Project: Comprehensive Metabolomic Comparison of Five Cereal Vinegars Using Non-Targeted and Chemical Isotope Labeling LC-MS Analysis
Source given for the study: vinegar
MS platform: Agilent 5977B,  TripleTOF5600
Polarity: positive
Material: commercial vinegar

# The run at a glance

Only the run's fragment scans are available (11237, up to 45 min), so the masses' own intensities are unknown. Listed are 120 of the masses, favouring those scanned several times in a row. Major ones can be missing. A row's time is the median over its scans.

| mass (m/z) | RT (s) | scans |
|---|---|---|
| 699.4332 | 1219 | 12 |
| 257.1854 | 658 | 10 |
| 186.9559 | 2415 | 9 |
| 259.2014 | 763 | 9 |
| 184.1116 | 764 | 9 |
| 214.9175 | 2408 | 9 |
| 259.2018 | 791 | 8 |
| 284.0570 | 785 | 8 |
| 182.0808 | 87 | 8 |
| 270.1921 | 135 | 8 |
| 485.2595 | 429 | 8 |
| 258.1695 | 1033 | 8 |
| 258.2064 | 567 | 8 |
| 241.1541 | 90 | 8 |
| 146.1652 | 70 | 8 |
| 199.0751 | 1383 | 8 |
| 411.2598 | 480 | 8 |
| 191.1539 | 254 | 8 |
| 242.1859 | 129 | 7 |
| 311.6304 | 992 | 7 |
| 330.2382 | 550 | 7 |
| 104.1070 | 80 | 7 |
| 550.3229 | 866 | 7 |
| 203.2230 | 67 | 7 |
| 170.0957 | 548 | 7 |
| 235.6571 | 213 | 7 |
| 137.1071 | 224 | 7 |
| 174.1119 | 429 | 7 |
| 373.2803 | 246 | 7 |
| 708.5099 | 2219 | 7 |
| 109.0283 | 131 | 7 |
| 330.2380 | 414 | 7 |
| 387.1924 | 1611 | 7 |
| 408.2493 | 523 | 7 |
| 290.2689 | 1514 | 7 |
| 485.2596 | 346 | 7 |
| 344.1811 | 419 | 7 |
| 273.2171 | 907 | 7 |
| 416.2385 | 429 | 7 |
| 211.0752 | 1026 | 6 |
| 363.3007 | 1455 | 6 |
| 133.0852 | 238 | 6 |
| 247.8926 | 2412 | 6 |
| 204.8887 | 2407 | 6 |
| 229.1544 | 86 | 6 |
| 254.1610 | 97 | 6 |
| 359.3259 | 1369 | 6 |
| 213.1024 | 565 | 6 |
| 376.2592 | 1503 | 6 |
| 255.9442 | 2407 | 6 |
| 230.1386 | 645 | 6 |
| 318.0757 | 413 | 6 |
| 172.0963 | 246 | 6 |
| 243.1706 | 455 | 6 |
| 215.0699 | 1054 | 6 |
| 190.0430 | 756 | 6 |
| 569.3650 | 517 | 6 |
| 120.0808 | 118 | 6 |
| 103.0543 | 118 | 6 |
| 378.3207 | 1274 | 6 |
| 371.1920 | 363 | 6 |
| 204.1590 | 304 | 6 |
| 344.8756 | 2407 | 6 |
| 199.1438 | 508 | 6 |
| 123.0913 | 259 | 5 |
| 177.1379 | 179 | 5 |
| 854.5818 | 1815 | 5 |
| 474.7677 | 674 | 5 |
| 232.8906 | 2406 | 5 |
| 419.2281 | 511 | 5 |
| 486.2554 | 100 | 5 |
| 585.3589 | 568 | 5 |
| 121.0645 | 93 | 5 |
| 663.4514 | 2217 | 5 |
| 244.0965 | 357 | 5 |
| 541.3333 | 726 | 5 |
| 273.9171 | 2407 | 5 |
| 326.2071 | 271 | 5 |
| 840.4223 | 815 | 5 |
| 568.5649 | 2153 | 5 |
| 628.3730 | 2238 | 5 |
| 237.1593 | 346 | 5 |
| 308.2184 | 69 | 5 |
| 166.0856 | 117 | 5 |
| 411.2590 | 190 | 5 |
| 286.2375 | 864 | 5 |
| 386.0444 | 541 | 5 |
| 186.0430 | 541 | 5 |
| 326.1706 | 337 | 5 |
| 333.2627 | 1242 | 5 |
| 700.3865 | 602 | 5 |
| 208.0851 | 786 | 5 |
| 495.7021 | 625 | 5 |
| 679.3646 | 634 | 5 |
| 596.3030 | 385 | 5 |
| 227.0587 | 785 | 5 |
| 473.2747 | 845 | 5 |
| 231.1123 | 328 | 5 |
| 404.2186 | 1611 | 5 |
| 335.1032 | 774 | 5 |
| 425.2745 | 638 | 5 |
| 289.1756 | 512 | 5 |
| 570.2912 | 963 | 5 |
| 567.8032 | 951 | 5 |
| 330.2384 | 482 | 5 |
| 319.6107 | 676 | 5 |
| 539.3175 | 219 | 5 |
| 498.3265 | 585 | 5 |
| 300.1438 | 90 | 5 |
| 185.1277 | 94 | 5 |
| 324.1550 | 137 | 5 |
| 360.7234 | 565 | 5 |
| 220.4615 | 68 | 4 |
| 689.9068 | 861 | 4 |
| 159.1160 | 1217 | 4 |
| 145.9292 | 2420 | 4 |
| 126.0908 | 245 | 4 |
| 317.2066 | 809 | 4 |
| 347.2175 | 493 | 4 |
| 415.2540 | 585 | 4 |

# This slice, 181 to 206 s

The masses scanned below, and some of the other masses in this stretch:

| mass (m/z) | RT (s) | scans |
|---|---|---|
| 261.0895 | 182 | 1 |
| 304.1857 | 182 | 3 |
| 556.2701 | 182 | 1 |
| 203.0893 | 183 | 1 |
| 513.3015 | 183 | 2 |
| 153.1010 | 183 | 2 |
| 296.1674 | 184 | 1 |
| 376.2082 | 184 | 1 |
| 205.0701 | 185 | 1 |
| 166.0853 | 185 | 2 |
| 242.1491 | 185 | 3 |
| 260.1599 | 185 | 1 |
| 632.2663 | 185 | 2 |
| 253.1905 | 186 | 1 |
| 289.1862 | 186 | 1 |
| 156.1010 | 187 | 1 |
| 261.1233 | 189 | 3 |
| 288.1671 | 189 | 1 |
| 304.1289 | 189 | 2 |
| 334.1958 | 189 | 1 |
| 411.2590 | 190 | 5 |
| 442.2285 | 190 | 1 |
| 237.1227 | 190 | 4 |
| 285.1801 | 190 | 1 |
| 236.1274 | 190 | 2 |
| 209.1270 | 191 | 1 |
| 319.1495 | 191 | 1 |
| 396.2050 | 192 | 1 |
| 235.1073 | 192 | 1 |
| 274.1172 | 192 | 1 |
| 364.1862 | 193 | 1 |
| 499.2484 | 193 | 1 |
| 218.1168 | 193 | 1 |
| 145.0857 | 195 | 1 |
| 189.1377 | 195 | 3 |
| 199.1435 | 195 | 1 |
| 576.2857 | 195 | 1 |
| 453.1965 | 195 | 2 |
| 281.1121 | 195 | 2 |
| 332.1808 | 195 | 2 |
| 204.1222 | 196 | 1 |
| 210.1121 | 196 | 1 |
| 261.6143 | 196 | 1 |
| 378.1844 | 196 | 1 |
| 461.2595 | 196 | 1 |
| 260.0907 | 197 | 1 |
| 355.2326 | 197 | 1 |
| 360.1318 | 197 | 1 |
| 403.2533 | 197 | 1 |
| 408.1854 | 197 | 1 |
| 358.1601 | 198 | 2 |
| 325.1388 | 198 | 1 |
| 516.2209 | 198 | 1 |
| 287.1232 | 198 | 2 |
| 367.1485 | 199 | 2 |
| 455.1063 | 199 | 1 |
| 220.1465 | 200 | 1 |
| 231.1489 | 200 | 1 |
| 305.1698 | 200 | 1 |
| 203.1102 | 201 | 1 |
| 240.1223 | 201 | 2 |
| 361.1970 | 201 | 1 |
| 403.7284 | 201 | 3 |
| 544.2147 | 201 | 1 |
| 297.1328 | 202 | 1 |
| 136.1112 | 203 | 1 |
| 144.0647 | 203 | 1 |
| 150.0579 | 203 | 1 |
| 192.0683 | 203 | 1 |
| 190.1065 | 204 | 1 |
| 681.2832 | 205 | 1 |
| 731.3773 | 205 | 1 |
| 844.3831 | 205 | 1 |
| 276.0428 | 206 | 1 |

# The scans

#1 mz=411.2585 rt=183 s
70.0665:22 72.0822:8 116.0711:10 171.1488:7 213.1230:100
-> [M+H]+ of C20H34N4O5; probably CC(C)C(N)C(=O)NC(C(=O)N1CCCC1C(=O)N1CCCC1C(=O)O)C(C)C or a near isomer. Confidence 0.76. Likely class: Polypeptides.
Peak assignments: 116.0711 = C5H10NO2+ | 171.1488 = C9H19N2O+ | 213.1230 = C10H17N2O3+

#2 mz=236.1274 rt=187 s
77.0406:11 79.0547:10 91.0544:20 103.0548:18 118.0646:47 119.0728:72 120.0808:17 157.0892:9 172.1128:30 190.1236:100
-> Likely formula C13H17NO3 ([M+H]+, ion C13H18NO3+). Confidence 0.92. Likely class: Carboxylic acids and derivatives.
Ranked candidates for C13H17NO3 [M+H]+: 0.19 CC(=O)C(C)NC(Cc1ccccc1)C(=O)O (in silico) | 0.81 not listed
Peak assignments: 79.0547 = C6H7+ | 91.0544 = C7H7+ | 103.0548 = C8H7+ | 118.0646 = C8H8N+ | 119.0728 = C8H9N+• | 120.0808 = C8H10N+ | 172.1128 = C12H14N+ | 190.1236 = C12H16NO+

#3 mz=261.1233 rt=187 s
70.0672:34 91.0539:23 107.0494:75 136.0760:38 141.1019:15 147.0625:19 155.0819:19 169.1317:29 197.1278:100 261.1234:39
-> The ion is C14H17N2O3+.

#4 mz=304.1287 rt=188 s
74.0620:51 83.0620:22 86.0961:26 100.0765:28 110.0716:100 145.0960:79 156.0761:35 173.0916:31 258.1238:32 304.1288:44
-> Precursor loses CH2O2 to 258.1238. Low-mass fragments fit 100.0765 C5H10NO+, 86.0961 C5H12N+.

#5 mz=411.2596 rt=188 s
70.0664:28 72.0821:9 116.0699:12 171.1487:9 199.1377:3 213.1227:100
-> [M+H]+ of C20H34N4O5; probably CC(C)C(N)C(=O)NC(C(=O)N1CCCC1C(=O)N1CCCC1C(=O)O)C(C)C or a near isomer. Confidence 0.75. Likely class: Polypeptides.
Peak assignments: 116.0699 = C5H10NO2+ | 171.1487 = C9H19N2O+ | 213.1227 = C10H17N2O3+

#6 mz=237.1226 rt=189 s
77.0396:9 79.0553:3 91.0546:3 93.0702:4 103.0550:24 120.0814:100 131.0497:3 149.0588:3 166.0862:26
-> Likely formula C12H16N2O3 ([M+H]+, ion C12H17N2O3+). Confidence 0.97. Likely class: Carboxylic acids and derivatives.
Ranked candidates for C12H16N2O3 [M+H]+: 0.14 2-(ethylcarbamoylamino)-3-phenylpropanoic acid, CCNC(=O)NC(Cc1ccccc1)C(=O)O | 0.11 Ala-phe, CC(N)C(=O)NC(Cc1ccccc1)C(=O)O | 0.05 beta-Ala-Phe, NCCC(=O)NC(Cc1ccccc1)C(=O)O | 0.70 not listed
Peak assignments: 77.0396 = C6H5+ | 103.0550 = C8H7+ | 120.0814 = C8H10N+ | 166.0862 = C9H12NO2+

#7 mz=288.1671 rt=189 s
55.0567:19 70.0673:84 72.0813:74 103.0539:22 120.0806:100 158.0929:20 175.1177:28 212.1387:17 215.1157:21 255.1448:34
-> Low-mass fragments fit 120.0806 C8H10N+, 103.0539 C8H7+, 72.0813 C4H10N+.

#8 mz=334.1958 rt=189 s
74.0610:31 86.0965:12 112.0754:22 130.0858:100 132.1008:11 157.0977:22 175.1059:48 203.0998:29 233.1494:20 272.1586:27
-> Low-mass fragments fit 86.0965 C5H12N+, 74.0610 C3H8NO+.

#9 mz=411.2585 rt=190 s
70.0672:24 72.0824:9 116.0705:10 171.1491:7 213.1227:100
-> [M+H]+ of C20H34N4O5; probably CC(C)C(N)C(=O)NC(C(=O)N1CCCC1C(=O)N1CCCC1C(=O)O)C(C)C or a near isomer. Confidence 0.76. Likely class: Polypeptides.
Peak assignments: 116.0705 = C5H10NO2+ | 171.1491 = C9H19N2O+ | 213.1227 = C10H17N2O3+

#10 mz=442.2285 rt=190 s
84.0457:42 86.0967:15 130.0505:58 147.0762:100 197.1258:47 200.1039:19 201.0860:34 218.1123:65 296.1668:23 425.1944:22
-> Tentative composition C19H32N5O7+. Confidence 0.62.
Ranked candidates for C19H31N5O7 [M+H]+: 0.09 CCC(C)C(NC(=O)C1CCC(=O)N1)C(=O)NC(C)C(=O)NC(CCC(N)=O)C(=O)O (in silico) | 0.04 CC(C)CC(NC(=O)C1CCC(=O)N1)C(=O)NC(C)C(=O)NC(CCC(N)=O)C(=O)O (in silico) | 0.87 not listed
Peak assignments: 86.0967 = C5H12N+ | 130.0505 = C5H8NO3+ | 147.0762 = C5H11N2O3+ | 197.1258 = C5H17N4O4+ | 200.1039 = C8H14N3O3+

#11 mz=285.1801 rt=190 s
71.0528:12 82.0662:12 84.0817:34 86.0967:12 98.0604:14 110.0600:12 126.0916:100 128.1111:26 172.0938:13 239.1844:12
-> Likely formula C14H24N2O4 ([M+H]+, ion C14H25N2O4+). Confidence 0.89. Likely class: Carboxylic acids and derivatives.
Peak assignments: 82.0662 = C5H8N+ | 84.0817 = C5H10N+ | 86.0967 = C5H12N+ | 98.0604 = C5H8NO+ | 110.0600 = C6H8NO+ | 126.0916 = C7H12NO+

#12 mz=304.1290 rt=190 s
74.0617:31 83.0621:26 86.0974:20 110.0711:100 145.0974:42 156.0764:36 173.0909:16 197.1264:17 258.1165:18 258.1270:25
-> Formula candidates: C15H18N3O4+, score 0.84. The first would be C15H17N3O4 as [M+H]+. Under C15H18N3O4+: fragment formulas: 156.0764 C6H10N3O2+, 145.0974 C6H13N2O2+, 110.0711 C5H8N3+, 86.0974 C5H12N+.

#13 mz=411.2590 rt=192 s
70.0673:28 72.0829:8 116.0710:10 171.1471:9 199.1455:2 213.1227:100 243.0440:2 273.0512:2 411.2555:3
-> Tentative composition C20H35N4O5+. This spectrum alone may not be enough to confirm it. Confidence 0.78.
Ranked candidates for C20H34N4O5 [M+H]+: 0.45 CC(C)C(N)C(=O)NC(C(=O)N1CCCC1C(=O)N1CCCC1C(=O)O)C(C)C | 0.55 not listed
Peak assignments: 116.0710 = C5H10NO2+ | 213.1227 = C10H17N2O3+

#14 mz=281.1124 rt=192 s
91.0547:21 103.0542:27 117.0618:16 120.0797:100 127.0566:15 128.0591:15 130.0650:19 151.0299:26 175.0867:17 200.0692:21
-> The ion is C13H17N2O5+. Confidence 1.00.
Peak assignments: 91.0547 = C7H7+ | 103.0542 = C8H7+ | 130.0650 = C9H8N+ | 175.0867 = C10H11N2O+ | 200.0692 = C9H12O5+•

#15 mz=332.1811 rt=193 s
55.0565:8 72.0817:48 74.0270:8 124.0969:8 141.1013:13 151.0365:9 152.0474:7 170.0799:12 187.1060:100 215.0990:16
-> The ion is C14H26N3O6+. A better scan would help confirm this.

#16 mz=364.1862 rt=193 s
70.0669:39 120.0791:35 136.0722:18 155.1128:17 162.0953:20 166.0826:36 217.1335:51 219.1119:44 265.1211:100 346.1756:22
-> Tentative composition C18H26N3O5+. This spectrum alone may not be enough to confirm it. Confidence 0.73.
Ranked candidates for C18H25N3O5 [M+H]+: 0.12 Libenzapril, NCCCCC(NC1CCc2ccccc2N(CC(=O)O)C1=O)C(=O)O | 0.88 not listed
Peak assignments: 136.0722 = C3H10N3O3+ | 166.0826 = C4H12N3O4+ | 217.1335 = C13H17N2O+ | 219.1119 = C12H15N2O2+ | 265.1211 = C16H15N3O+• | 346.1756 = C18H24N3O4+

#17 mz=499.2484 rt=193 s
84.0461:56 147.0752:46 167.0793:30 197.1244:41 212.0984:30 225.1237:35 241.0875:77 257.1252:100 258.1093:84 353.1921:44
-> Precursor loses C6H10O4 to 353.1921.

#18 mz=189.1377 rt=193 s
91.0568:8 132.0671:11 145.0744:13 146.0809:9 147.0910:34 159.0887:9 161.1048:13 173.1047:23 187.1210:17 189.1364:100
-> Precursor loses C3H6 to 147.0910.

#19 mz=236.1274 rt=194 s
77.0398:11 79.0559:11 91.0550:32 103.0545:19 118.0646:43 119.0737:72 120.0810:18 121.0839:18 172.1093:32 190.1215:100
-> Likely formula C13H17NO3 ([M+H]+, ion C13H18NO3+). Confidence 0.91. Likely class: Carboxylic acids and derivatives. A better scan would help confirm this.
Peak assignments: 77.0398 = C6H5+ | 91.0550 = C7H7+ | 103.0545 = C8H7+ | 118.0646 = C8H8N+ | 119.0737 = C8H9N+• | 120.0810 = C8H10N+

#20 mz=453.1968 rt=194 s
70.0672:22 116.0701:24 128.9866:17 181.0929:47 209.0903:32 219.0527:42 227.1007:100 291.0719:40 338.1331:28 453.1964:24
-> Tentative composition C20H29N4O8+. Confidence 0.57.
Peak assignments: 116.0701 = C5H10NO2+ | 181.0929 = C4H13N4O4+ | 291.0719 = C12H11N4O5+ | 338.1331 = C15H20N3O6+ | 453.1964 = precursor

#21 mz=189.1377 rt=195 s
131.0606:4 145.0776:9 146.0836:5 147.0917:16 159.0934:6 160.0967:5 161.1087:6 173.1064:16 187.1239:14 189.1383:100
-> Precursor loses C3H6 to 147.0917. Low-mass fragments fit 147.0917 C9H11N2+, 131.0606 C8H7N2+.

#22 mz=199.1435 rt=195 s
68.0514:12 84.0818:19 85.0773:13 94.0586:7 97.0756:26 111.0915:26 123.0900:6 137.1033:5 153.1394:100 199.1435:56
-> Likely formula C10H18N2O2 ([M+H]+, ion C10H19N2O2+). Confidence 0.98. Likely class: Carboxylic acids and derivatives.
Ranked candidates for C10H18N2O2 [M+H]+: 0.37 2-(3-cyanopropylamino)-4-methylpentanoic acid, CC(C)CC(NCCCC#N)C(=O)O | 0.23 2-(3,4-dihydro-2H-pyrrol-5-ylamino)-4-methylpentanoic acid, CC(C)CC(NC1=NCCC1)C(=O)O | 0.40 not listed
Peak assignments: 84.0818 = C5H10N+ | 97.0756 = C5H9N2+ | 111.0915 = C6H11N2+ | 153.1394 = C9H17N2+ | 199.1435 = precursor

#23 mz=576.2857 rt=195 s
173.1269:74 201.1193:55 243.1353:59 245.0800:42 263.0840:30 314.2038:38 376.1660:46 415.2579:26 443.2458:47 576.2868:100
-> Likely formula C24H41N5O11 ([M+H]+, ion C24H42N5O11+). Confidence 0.94.
Peak assignments: 243.1353 = C11H19N2O4+ | 263.0840 = C4H15N4O9+ | 314.2038 = C10H28N5O6+ | 376.1660 = C10H26N5O10+ | 415.2579 = C19H35N4O6+ | 576.2868 = precursor

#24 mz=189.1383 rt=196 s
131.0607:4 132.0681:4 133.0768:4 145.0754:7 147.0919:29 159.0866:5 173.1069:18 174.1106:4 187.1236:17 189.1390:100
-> Likely formula C12H16N2 ([M+H]+, ion C12H17N2+). Confidence 0.85.
Peak assignments: 131.0607 = C8H7N2+ | 132.0681 = C8H8N2+• | 133.0768 = C8H9N2+ | 145.0754 = C9H9N2+ | 147.0919 = C9H11N2+ | 173.1069 = C11H13N2+ | 189.1390 = precursor

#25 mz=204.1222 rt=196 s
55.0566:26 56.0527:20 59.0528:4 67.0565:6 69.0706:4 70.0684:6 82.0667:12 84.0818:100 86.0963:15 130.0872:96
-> The ion is C9H18NO4+. Confidence 0.99. Likely class: Carboxylic acids and derivatives.
Peak assignments: 69.0706 = C5H9+ | 84.0818 = C5H10N+ | 86.0963 = C5H12N+ | 130.0872 = C6H12NO2+

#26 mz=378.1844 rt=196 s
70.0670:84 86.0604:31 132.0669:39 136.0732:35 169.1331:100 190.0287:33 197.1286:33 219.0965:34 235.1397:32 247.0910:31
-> Low-mass fragments fit 86.0604 C4H8NO+.

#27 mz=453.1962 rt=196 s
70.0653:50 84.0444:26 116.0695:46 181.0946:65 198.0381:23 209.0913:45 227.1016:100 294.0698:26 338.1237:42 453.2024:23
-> Tentative composition C20H29N4O8+. Confidence 0.57.
Peak assignments: 70.0653 = C4H8N+ | 84.0444 = C4H6NO+ | 209.0913 = C10H13N2O3+ | 227.1016 = C10H15N2O4+ | 338.1237 = C16H20NO7+ | 453.2024 = precursor

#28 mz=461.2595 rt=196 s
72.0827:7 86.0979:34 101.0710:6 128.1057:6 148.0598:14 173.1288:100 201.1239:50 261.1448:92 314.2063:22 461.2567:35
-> Likely formula C20H36N4O8 ([M+H]+, ion C20H37N4O8+). Confidence 0.98.
Peak assignments: 101.0710 = C4H9N2O+ | 148.0598 = C5H10NO4+ | 173.1288 = C8H17N2O2+ | 201.1239 = C9H17N2O3+ | 261.1448 = C11H21N2O5+ | 314.2063 = C15H28N3O4+ | 461.2567 = precursor

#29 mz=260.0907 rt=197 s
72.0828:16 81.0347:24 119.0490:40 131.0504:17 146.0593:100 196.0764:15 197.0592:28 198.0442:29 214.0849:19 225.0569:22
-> Likely formula C14H13NO4 ([M+H]+, ion C14H14NO4+). Confidence 0.96.
Peak assignments: 81.0347 = C5H5O+ | 119.0490 = C8H7O+ | 131.0504 = C9H7O+ | 146.0593 = C9H8NO+ | 196.0764 = C13H10NO+ | 197.0592 = C13H9O2+

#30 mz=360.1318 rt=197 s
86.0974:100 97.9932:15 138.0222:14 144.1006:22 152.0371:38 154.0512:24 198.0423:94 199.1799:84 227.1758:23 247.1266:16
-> Low-mass fragments fit 86.0974 C5H12N+.

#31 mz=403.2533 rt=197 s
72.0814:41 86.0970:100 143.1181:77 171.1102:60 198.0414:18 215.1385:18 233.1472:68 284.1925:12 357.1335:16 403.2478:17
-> Likely formula C18H34N4O6 ([M+H]+, ion C18H35N4O6+). Confidence 0.94. Likely class: Polypeptides.
Peak assignments: 72.0814 = C4H10N+ | 86.0970 = C5H12N+ | 143.1181 = C7H15N2O+ | 198.0414 = C8H8NO5+ | 215.1385 = C10H19N2O3+

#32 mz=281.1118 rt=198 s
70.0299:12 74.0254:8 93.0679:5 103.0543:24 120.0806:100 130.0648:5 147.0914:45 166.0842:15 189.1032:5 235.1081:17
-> Likely formula C13H16N2O5 ([M+H]+, ion C13H17N2O5+). Confidence 0.91.
Ranked candidates for C13H16N2O5 [M+H]+: 0.54 beta-aspartyl-phenylalanine, NC(CC(=O)NC(Cc1ccccc1)C(=O)O)C(=O)O | 0.06 Asp-Phe, NC(CC(=O)O)C(=O)NC(Cc1ccccc1)C(=O)O | 0.40 not listed
Peak assignments: 70.0299 = C3H4NO+ | 103.0543 = C8H7+ | 120.0806 = C8H10N+ | 130.0648 = C9H8N+ | 147.0914 = C9H11N2+ | 189.1032 = C11H13N2O+ | 235.1081 = C12H15N2O3+

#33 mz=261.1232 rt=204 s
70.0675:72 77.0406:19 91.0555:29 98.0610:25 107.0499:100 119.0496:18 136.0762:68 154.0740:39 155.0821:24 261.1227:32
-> Neutral formula C14H16N2O3 ([M+H]+); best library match cyclo(tyrosyl-prolyl), SMILES O=C1C(Cc2ccc(O)cc2)N=C(O)C2CCCN12. Compound class: Organic acids and derivatives / Carboxylic acids and derivatives.
Peak assignments: 98.0610 = C5H8NO+ | 107.0499 = C7H7O+ hydroxybenzyl | 119.0496 = C8H7O+ | 136.0762 = C8H10NO+ tyrosine immonium | 154.0740 = C7H10N2O2+• | 155.0821 = C7H11N2O2+ from *C1N=C(O)C2CCCN2C1=O | 261.1227 = precursor

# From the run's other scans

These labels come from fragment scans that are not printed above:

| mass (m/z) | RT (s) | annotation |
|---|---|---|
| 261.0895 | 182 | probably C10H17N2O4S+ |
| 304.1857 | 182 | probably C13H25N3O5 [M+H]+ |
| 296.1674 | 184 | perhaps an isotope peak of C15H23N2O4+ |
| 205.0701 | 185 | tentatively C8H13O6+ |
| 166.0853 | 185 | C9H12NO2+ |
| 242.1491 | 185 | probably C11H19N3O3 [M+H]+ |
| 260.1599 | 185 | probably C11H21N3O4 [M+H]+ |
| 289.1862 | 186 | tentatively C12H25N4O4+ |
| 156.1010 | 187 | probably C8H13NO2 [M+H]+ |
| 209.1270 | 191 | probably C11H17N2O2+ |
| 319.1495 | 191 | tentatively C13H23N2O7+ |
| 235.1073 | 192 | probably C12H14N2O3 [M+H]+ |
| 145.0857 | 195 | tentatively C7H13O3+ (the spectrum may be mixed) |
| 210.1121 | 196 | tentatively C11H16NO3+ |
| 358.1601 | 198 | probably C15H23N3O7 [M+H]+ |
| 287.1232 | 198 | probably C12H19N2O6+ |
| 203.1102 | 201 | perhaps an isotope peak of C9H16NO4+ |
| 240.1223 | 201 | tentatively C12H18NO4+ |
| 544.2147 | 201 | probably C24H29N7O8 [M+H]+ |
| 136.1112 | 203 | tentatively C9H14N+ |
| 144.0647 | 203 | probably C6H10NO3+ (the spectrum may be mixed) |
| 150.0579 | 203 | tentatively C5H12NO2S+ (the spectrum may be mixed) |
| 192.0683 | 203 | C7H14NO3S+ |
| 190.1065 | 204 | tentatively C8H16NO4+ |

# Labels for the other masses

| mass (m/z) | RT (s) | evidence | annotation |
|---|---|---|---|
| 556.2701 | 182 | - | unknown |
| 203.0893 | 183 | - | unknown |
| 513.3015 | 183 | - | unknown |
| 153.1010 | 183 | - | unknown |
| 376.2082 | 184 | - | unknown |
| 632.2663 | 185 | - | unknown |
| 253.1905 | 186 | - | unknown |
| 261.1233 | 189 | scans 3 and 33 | putatively cyclo(tyrosyl-prolyl), C14H16N2O3 [M+H]+ |
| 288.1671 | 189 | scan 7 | unknown |
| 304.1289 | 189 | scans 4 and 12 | unknown |
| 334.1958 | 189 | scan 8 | unknown |
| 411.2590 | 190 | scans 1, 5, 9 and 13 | likely CC(C)C(N)C(=O)NC(C(=O)N1CCCC1C(=O)N1CCCC1C(=O)O)C(C)C or an isomer, C20H34N4O5 [M+H]+ |
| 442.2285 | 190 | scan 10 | tentatively C19H32N5O7+ |
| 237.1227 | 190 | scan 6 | probably C12H16N2O3 [M+H]+ |
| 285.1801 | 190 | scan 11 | probably C14H24N2O4 [M+H]+ |
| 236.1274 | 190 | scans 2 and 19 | probably C13H17NO3 [M+H]+ |
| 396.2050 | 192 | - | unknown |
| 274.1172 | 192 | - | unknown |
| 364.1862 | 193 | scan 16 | tentatively C18H26N3O5+ |
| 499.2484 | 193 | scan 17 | unknown |
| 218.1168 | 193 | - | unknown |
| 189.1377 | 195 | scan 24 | probably C12H16N2 [M+H]+ |
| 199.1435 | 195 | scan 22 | probably C10H18N2O2 [M+H]+ |
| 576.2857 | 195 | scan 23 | probably C24H41N5O11 [M+H]+ |
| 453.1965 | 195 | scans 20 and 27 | tentatively C20H29N4O8+ |
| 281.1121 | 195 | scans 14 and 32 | probably C13H16N2O5 [M+H]+ |
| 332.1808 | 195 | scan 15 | probably C14H26N3O6+ |
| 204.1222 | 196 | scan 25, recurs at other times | C9H18NO4+ (perhaps background, or a peak's tail) |
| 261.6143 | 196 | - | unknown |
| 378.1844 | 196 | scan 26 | unknown |
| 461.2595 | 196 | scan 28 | probably C20H36N4O8 [M+H]+ |
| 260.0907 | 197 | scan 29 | probably C14H13NO4 [M+H]+ |
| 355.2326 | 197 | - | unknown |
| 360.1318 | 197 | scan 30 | unknown |
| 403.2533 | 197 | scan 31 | probably C18H34N4O6 [M+H]+ |
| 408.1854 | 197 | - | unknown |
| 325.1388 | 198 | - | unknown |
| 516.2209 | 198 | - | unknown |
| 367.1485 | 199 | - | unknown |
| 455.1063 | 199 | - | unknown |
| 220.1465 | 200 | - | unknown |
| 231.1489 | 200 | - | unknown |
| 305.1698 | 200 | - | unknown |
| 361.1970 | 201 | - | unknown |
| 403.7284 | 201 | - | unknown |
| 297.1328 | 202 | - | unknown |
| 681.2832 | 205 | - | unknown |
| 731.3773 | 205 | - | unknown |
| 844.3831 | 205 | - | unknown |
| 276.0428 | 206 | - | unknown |